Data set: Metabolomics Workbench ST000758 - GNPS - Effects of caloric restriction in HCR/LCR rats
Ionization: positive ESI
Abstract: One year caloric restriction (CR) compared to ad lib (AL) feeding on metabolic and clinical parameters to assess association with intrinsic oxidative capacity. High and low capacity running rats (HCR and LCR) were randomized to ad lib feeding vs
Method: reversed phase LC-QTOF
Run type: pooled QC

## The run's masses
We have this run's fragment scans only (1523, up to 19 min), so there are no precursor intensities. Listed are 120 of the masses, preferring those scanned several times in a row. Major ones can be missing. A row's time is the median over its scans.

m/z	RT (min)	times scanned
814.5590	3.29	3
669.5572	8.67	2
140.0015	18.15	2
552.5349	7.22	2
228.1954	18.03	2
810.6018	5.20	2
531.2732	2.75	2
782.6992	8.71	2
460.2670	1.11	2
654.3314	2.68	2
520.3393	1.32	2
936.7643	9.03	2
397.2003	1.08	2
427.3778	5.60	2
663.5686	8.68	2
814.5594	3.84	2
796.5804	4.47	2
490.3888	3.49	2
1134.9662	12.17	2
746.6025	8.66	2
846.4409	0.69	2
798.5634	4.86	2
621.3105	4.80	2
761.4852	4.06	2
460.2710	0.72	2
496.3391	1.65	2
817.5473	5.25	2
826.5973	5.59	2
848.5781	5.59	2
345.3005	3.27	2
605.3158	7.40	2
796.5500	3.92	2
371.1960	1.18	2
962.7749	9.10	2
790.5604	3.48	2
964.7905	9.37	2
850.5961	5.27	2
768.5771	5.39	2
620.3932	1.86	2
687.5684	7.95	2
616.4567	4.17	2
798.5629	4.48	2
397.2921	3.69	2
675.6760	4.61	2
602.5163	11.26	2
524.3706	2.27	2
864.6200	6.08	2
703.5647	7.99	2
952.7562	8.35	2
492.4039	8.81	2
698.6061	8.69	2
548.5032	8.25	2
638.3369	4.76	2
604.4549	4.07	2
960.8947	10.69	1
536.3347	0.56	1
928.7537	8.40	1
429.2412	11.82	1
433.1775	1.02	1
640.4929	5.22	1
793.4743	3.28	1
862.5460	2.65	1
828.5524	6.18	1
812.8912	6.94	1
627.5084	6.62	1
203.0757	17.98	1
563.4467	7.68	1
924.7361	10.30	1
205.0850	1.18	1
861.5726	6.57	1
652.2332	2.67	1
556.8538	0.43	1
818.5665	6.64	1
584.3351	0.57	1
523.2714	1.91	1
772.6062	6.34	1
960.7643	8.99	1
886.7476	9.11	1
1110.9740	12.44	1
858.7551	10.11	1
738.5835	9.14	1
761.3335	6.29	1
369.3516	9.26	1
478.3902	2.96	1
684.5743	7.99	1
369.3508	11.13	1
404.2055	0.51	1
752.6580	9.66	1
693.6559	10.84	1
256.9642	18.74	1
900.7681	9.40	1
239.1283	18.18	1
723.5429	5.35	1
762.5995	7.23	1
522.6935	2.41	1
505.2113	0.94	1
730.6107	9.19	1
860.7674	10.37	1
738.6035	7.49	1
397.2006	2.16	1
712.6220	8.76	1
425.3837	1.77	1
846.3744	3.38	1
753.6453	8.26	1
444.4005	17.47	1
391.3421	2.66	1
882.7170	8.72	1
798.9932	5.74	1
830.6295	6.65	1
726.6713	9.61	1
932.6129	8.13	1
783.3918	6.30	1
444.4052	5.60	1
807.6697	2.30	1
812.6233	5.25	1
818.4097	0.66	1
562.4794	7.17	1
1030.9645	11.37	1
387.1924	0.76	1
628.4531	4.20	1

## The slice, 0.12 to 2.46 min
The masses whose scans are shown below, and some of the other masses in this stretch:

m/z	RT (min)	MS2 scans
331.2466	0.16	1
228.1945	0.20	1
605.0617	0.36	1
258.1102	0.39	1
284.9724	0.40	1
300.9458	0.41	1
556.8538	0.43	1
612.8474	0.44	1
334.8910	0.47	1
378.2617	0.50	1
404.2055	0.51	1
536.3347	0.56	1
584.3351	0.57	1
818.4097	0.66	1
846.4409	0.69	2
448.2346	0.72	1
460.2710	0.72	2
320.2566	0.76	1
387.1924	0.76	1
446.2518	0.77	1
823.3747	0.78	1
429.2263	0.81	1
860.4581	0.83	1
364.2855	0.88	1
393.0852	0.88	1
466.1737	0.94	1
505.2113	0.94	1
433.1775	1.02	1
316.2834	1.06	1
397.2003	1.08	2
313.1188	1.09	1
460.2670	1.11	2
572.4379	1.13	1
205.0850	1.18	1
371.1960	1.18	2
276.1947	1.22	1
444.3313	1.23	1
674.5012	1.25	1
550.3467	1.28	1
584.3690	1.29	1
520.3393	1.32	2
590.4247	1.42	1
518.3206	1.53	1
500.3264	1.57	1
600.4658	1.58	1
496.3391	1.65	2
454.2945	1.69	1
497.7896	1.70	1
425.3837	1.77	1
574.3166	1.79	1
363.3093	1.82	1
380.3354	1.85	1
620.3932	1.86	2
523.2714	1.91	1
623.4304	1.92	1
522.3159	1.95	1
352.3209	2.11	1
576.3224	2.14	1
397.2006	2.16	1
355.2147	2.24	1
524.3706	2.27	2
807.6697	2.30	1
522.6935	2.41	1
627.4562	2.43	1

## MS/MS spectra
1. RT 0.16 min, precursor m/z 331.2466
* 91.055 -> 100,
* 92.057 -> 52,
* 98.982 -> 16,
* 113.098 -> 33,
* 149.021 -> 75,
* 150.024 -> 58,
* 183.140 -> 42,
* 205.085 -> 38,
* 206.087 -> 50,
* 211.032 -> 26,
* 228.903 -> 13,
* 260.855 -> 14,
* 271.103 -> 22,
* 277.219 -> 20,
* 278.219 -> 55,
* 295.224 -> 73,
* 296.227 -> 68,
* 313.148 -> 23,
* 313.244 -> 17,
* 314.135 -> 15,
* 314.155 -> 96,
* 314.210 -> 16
Ion formula probably C18H35O5+. Much of the strong signal is not assigned to this ion.

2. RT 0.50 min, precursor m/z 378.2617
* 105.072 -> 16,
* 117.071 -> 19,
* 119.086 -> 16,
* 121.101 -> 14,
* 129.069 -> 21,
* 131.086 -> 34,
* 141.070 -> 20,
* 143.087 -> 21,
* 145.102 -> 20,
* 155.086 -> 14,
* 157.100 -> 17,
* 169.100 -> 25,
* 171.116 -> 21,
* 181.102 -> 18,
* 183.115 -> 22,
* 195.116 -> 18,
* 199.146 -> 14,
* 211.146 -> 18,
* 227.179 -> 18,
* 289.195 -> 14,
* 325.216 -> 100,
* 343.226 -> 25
Tentative: Iloprost (C22H32O4, [M+NH4]+), CC#CCC(C)C(O)C=CC1C(O)CC2CC(=CCCCC(=O)O)CC21, or a close isomer. Compound class: Lipids and lipid-like molecules / Fatty Acyls.
Annotated peaks: 119.086 C9H11+; 121.101 C9H13+; 129.069 C10H9+; 131.086 C10H11+; 141.070 C11H9+; 145.102 C11H13+; 155.086 C12H11+; 171.116 C13H15+; 181.102 C14H13+; 195.116 C15H15+; 289.195 C22H25+; 325.216 C22H29O2+; 343.226 C22H31O3+

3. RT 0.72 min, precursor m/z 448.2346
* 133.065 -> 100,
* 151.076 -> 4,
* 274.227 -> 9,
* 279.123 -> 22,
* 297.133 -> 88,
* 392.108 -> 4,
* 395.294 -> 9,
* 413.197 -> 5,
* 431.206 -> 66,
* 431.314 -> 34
C24H34NO7+; most likely C24H30O7 as [M+NH4]+. No structure assigned.
Annotated peaks: 133.065 C9H9O+; 151.076 C9H11O2+; 279.123 C15H19O5+; 297.133 C15H21O6+; 413.197 C24H29O6+; 431.206 C24H31O7+

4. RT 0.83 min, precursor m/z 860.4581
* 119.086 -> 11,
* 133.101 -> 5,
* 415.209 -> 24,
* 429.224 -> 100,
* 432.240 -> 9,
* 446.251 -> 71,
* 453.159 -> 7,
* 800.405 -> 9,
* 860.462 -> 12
Low-mass fragments fit 133.101 C10H13+, 119.086 C9H11+.

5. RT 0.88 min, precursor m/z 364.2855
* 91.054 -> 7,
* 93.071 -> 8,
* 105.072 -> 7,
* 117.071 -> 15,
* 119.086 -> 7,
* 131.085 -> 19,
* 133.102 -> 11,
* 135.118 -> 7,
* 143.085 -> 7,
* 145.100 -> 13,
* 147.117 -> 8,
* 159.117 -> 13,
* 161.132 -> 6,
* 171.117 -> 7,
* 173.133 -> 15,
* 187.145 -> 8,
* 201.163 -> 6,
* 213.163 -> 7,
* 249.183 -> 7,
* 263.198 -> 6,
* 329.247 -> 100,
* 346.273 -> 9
Ion formula probably C22H38NO3+.
Annotated peaks: 91.054 C7H7+; 93.071 C7H9+; 117.071 C9H9+; 119.086 C9H11+; 131.085 C10H11+; 133.102 C10H13+; 143.085 C11H11+; 145.100 C11H13+; 147.117 C11H15+; 159.117 C12H15+; 161.132 C12H17+; 171.117 C13H15+; 173.133 C13H17+; 201.163 C15H21+; 329.247 C22H33O2+; 346.273 C22H36NO2+

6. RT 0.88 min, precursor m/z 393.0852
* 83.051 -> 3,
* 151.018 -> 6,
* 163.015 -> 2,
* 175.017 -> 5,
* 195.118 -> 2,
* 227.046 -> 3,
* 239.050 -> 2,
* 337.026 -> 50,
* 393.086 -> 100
Neutral losses: C4H8 to 337.026. Ranked ion formulas (unconfirmed): C16H17N4O6S+ 0.26.

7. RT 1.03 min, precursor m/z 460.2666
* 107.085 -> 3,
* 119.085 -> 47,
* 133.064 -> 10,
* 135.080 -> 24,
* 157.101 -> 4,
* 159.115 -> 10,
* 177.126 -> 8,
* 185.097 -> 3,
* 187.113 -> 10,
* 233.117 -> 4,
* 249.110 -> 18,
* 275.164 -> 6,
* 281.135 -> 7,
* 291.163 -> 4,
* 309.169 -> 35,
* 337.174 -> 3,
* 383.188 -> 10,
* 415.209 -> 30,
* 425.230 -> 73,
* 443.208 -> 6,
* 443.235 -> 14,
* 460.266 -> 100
C26H38NO6+; most likely C26H34O6 as [M+NH4]+. No structure assigned.
Annotated peaks: 107.085 C8H11+; 119.085 C9H11+; 133.064 C9H9O+; 135.080 C9H11O+; 157.101 C12H13+; 185.097 C13H13O+; 187.113 C13H15O+; 233.117 C14H17O3+; 275.164 C17H23O3+; 309.169 C17H25O5+; 383.188 C23H27O5+; 415.209 C24H31O6+; 425.230 C26H33O5+; 460.266 precursor

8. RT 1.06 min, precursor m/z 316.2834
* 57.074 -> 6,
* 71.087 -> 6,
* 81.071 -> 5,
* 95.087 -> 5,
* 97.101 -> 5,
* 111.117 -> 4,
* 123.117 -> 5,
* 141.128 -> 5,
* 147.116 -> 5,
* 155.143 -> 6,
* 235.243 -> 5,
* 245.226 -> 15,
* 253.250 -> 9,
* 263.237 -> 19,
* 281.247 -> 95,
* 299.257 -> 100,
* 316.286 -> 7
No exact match. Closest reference: Nephromopsic acid, CCCCCCCCCCCCCC1OC(=O)C(C)C1C(=O)O ([M+NH4]+ 344.2795), shifted by -27.9949 (-CO). So [M+NH4]+ of C18H34O3. The scaffold is a hypothesis.
Annotated peaks: 81.071 C6H9+; 95.087 C7H11+; 97.101 C7H13+; 111.117 C8H15+; 123.117 C9H15+; 147.116 C11H15+; 235.243 C17H31+; 245.226 C18H29+; 263.237 C18H31O+; 281.247 C18H33O2+; 299.257 C18H35O3+; 316.286 precursor

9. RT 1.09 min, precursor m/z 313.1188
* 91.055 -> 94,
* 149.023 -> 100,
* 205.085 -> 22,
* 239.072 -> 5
Low-mass fragments fit 91.055 C7H7+. Ranked ion formulas (unconfirmed): C15H22O5P+ 0.57; C17H17N2O4+ 0.14. Top candidate: [M+H]+ of C15H21O5P.

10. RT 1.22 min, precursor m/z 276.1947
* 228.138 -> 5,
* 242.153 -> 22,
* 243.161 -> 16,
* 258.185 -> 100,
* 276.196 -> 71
C17H26NO2+; most likely C17H25NO2 as [M+H]+. No structure assigned.
Annotated peaks: 228.138 C15H18NO+; 242.153 C16H20NO+; 243.161 C16H21NO+•; 258.185 C17H24NO+; 276.196 precursor

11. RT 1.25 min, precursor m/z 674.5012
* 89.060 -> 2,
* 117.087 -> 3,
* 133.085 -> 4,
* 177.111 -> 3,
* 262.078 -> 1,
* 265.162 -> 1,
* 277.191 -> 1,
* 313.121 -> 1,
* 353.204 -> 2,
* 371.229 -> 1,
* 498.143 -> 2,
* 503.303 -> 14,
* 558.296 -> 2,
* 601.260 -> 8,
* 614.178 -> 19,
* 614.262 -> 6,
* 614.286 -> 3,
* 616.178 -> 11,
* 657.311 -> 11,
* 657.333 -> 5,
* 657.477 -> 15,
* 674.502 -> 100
Ion formula probably C33H72NO12+. The call may need more than this one scan.

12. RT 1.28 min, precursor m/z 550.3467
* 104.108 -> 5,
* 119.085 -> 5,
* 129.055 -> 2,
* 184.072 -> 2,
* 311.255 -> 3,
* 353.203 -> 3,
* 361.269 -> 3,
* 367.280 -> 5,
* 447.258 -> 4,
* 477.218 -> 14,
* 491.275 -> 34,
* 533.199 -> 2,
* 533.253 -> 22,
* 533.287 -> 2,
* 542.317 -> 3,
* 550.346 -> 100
Neutral losses: C3H9N to 491.275. Low-mass fragments fit 104.108 C5H14NO+.

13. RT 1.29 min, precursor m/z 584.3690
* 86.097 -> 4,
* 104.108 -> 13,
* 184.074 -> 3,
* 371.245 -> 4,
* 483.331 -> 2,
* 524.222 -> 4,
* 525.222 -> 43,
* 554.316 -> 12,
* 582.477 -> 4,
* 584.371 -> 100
Low-mass fragments fit 104.108 C5H14NO+, 86.097 C5H12N+.

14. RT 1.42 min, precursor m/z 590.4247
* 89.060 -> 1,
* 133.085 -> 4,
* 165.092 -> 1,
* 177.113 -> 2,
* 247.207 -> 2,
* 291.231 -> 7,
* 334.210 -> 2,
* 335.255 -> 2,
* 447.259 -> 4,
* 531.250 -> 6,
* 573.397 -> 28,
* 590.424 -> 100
C31H60NO9+; most likely C31H56O9 as [M+NH4]+. No structure assigned. Class: Phenol ethers.
Annotated peaks: 165.092 C10H13O2+; 247.207 C17H27O+; 291.231 C19H31O2+; 447.259 C22H39O9+; 573.397 C31H57O9+; 590.424 precursor
Candidates for C31H56O9 [M+NH4]+, with the chance of each: CCCCCCCCCc1ccc(OCCOCCOCCOCCOCCOCCOCCOCCO)cc1 (43%); CCCCCCC(C)(C)c1ccc(OCCOCCOCCOCCOCCOCCOCCOCCO)cc1 (11%); CCCCC(CCCC)c1ccc(OCCOCCOCCOCCOCCOCCOCCOCCO)cc1 (4%); CCC(C)CCC(CC)c1ccc(OCCOCCOCCOCCOCCOCCOCCOCCO)cc1 (4%); none of these (38%)

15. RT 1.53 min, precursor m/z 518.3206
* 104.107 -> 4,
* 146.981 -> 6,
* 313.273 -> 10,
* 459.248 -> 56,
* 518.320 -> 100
Composition C24H50NNaO7P+; not identified further. Class: Glycerophospholipids.
Annotated peaks: 104.107 C5H14NO+; 146.981 C2H5NaO4P+; 313.273 C19H37O3+; 459.248 C21H41NaO7P+; 518.320 precursor

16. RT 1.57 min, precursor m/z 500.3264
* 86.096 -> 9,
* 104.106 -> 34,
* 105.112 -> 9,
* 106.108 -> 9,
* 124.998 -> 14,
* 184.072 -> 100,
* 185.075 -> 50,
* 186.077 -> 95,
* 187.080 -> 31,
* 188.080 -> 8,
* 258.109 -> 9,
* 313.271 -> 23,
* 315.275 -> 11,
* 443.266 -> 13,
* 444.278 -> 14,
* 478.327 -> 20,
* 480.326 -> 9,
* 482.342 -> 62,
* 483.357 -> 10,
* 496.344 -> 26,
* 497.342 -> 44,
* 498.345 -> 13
Low-mass fragments fit 104.106 C5H14NO+, 86.096 C5H12N+.

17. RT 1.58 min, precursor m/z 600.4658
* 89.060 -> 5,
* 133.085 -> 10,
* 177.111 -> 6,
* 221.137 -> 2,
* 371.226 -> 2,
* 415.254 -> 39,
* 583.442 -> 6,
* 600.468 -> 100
[M+NH4]+ of C30H62O10; probably Polidocanol, CCCCCCCCCCCCOCCOCCOCCOCCOCCOCCOCCOCCOCCO or a near isomer. Class: Organooxygen compounds.
Annotated peaks: 89.060 C4H9O2+; 133.085 C6H13O3+; 371.226 C16H35O9+; 415.254 C18H39O10+; 583.442 C30H63O10+; 600.468 precursor

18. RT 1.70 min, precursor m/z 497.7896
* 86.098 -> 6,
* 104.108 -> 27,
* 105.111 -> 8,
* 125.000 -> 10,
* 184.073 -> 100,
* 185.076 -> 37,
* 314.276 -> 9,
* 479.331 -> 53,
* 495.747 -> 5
Low-mass fragments fit 104.108 C5H14NO+, 86.098 C5H12N+.

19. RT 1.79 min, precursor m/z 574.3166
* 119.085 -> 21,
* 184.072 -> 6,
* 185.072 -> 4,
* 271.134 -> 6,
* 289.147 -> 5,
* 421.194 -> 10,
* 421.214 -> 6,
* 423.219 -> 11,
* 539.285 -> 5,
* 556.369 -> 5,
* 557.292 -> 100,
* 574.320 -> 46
Neutral losses: NH3 to 557.292. Low-mass fragments fit 119.085 C9H11+.

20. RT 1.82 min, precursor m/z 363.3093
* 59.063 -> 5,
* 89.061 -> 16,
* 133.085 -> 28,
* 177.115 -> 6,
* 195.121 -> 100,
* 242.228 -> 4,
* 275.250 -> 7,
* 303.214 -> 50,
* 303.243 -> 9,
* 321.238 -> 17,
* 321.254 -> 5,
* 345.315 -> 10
C20H43O5+; most likely C20H42O5 as [M+H]+. No structure assigned. Class: Organooxygen compounds.
Annotated peaks: 195.121 C8H19O5+
Candidates for C20H42O5 [M+H]+, with the chance of each: 3,6,9,12-Tetraoxatetracosan-1-ol, CCCCCCCCCCCCOCCOCCOCCOCCO (48%); none of these (52%)

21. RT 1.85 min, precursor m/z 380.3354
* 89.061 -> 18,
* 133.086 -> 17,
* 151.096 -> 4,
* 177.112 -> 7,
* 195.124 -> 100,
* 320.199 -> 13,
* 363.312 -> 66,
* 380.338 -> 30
Appears at about the same time as scan 20, and the two masses fit one molecule, C20H42O5, as [M+H]+ there and [M+NH4]+ here. [M+NH4]+ of C20H42O5; probably 3,6,9,12-Tetraoxatetracosan-1-ol, CCCCCCCCCCCCOCCOCCOCCOCCO or a near isomer. Class: Organooxygen compounds.
Annotated peaks: 151.096 C6H15O4+; 195.124 C8H19O5+; 363.312 C20H43O5+; 380.338 precursor

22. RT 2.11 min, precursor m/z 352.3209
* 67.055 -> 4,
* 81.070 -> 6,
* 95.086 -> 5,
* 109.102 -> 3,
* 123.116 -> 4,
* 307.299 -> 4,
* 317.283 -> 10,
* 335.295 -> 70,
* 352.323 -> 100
Composition C22H42NO2+; not identified further.
Annotated peaks: 67.055 C5H7+; 81.070 C6H9+; 95.086 C7H11+; 109.102 C8H13+; 123.116 C9H15+; 307.299 C21H39O+; 317.283 C22H37O+; 335.295 C22H39O2+; 352.323 precursor

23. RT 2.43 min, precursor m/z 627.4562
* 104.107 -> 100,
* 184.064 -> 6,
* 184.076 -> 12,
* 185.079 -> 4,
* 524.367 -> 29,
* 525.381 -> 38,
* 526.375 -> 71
Low-mass fragments fit 104.107 C5H14NO+. Ranked ion formulas (unconfirmed): C34H63N2O8+ 0.28.

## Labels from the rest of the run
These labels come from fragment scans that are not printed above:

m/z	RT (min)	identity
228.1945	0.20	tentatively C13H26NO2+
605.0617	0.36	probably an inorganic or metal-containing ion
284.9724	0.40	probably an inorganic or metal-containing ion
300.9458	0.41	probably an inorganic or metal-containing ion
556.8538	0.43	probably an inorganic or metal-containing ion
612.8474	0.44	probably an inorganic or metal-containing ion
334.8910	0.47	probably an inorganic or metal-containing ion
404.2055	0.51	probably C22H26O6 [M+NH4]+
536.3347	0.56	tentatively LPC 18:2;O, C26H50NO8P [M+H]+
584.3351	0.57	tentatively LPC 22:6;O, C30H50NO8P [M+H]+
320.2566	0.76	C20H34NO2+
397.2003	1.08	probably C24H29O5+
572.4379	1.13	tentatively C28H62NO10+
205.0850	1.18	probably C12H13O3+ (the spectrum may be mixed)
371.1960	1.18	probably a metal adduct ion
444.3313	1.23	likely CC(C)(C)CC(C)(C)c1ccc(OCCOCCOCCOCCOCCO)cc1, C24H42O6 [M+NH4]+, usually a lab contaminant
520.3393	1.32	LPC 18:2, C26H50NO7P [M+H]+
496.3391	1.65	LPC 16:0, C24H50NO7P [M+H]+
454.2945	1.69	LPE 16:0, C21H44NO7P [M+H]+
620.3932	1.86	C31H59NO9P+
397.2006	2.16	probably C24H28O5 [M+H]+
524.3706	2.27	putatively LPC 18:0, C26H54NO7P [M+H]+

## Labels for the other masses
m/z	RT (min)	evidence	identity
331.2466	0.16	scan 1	tentatively C18H35O5+ (the spectrum may be mixed)
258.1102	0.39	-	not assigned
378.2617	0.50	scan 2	tentatively Iloprost or an isomer, C22H32O4 [M+NH4]+
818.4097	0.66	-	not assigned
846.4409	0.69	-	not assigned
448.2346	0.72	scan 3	probably C24H30O7 [M+NH4]+
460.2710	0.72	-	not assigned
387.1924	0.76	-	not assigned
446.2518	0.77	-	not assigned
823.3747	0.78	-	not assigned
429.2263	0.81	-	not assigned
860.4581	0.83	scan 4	not assigned
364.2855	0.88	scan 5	tentatively C22H38NO3+
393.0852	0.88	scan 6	not assigned
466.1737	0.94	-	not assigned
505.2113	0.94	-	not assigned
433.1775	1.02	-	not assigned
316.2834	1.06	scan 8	probably C18H34O3 [M+NH4]+
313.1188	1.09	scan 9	not assigned
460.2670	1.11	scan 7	probably C26H34O6 [M+NH4]+
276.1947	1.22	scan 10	probably C17H25NO2 [M+H]+
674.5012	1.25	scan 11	tentatively C33H72NO12+
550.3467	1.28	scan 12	not assigned
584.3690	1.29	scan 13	not assigned
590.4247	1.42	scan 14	probably C31H56O9 [M+NH4]+
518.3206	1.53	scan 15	C24H50NNaO7P+
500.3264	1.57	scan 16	not assigned
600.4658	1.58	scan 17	likely Polidocanol or an isomer, C30H62O10 [M+NH4]+, usually a lab contaminant
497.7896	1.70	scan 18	not assigned
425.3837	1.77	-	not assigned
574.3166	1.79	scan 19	not assigned
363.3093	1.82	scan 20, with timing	probably [M+H]+ of the molecule that gives 380.3354 (likely 3,6,9,12-Tetraoxatetracosan-1-ol or an isomer), usually a lab contaminant
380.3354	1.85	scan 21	likely 3,6,9,12-Tetraoxatetracosan-1-ol or an isomer, C20H42O5 [M+NH4]+, usually a lab contaminant
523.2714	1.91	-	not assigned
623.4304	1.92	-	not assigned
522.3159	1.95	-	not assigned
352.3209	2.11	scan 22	C22H42NO2+
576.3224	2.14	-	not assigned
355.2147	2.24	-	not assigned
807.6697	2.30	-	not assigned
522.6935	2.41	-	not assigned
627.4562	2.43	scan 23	not assigned

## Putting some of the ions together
- At 1.85 min, 2 masses probably come from one molecule, likely 3,6,9,12-Tetraoxatetracosan-1-ol or an isomer (C20H42O5), usually a lab contaminant: 380.3354 [M+NH4]+ and 363.3093 [M+H]+.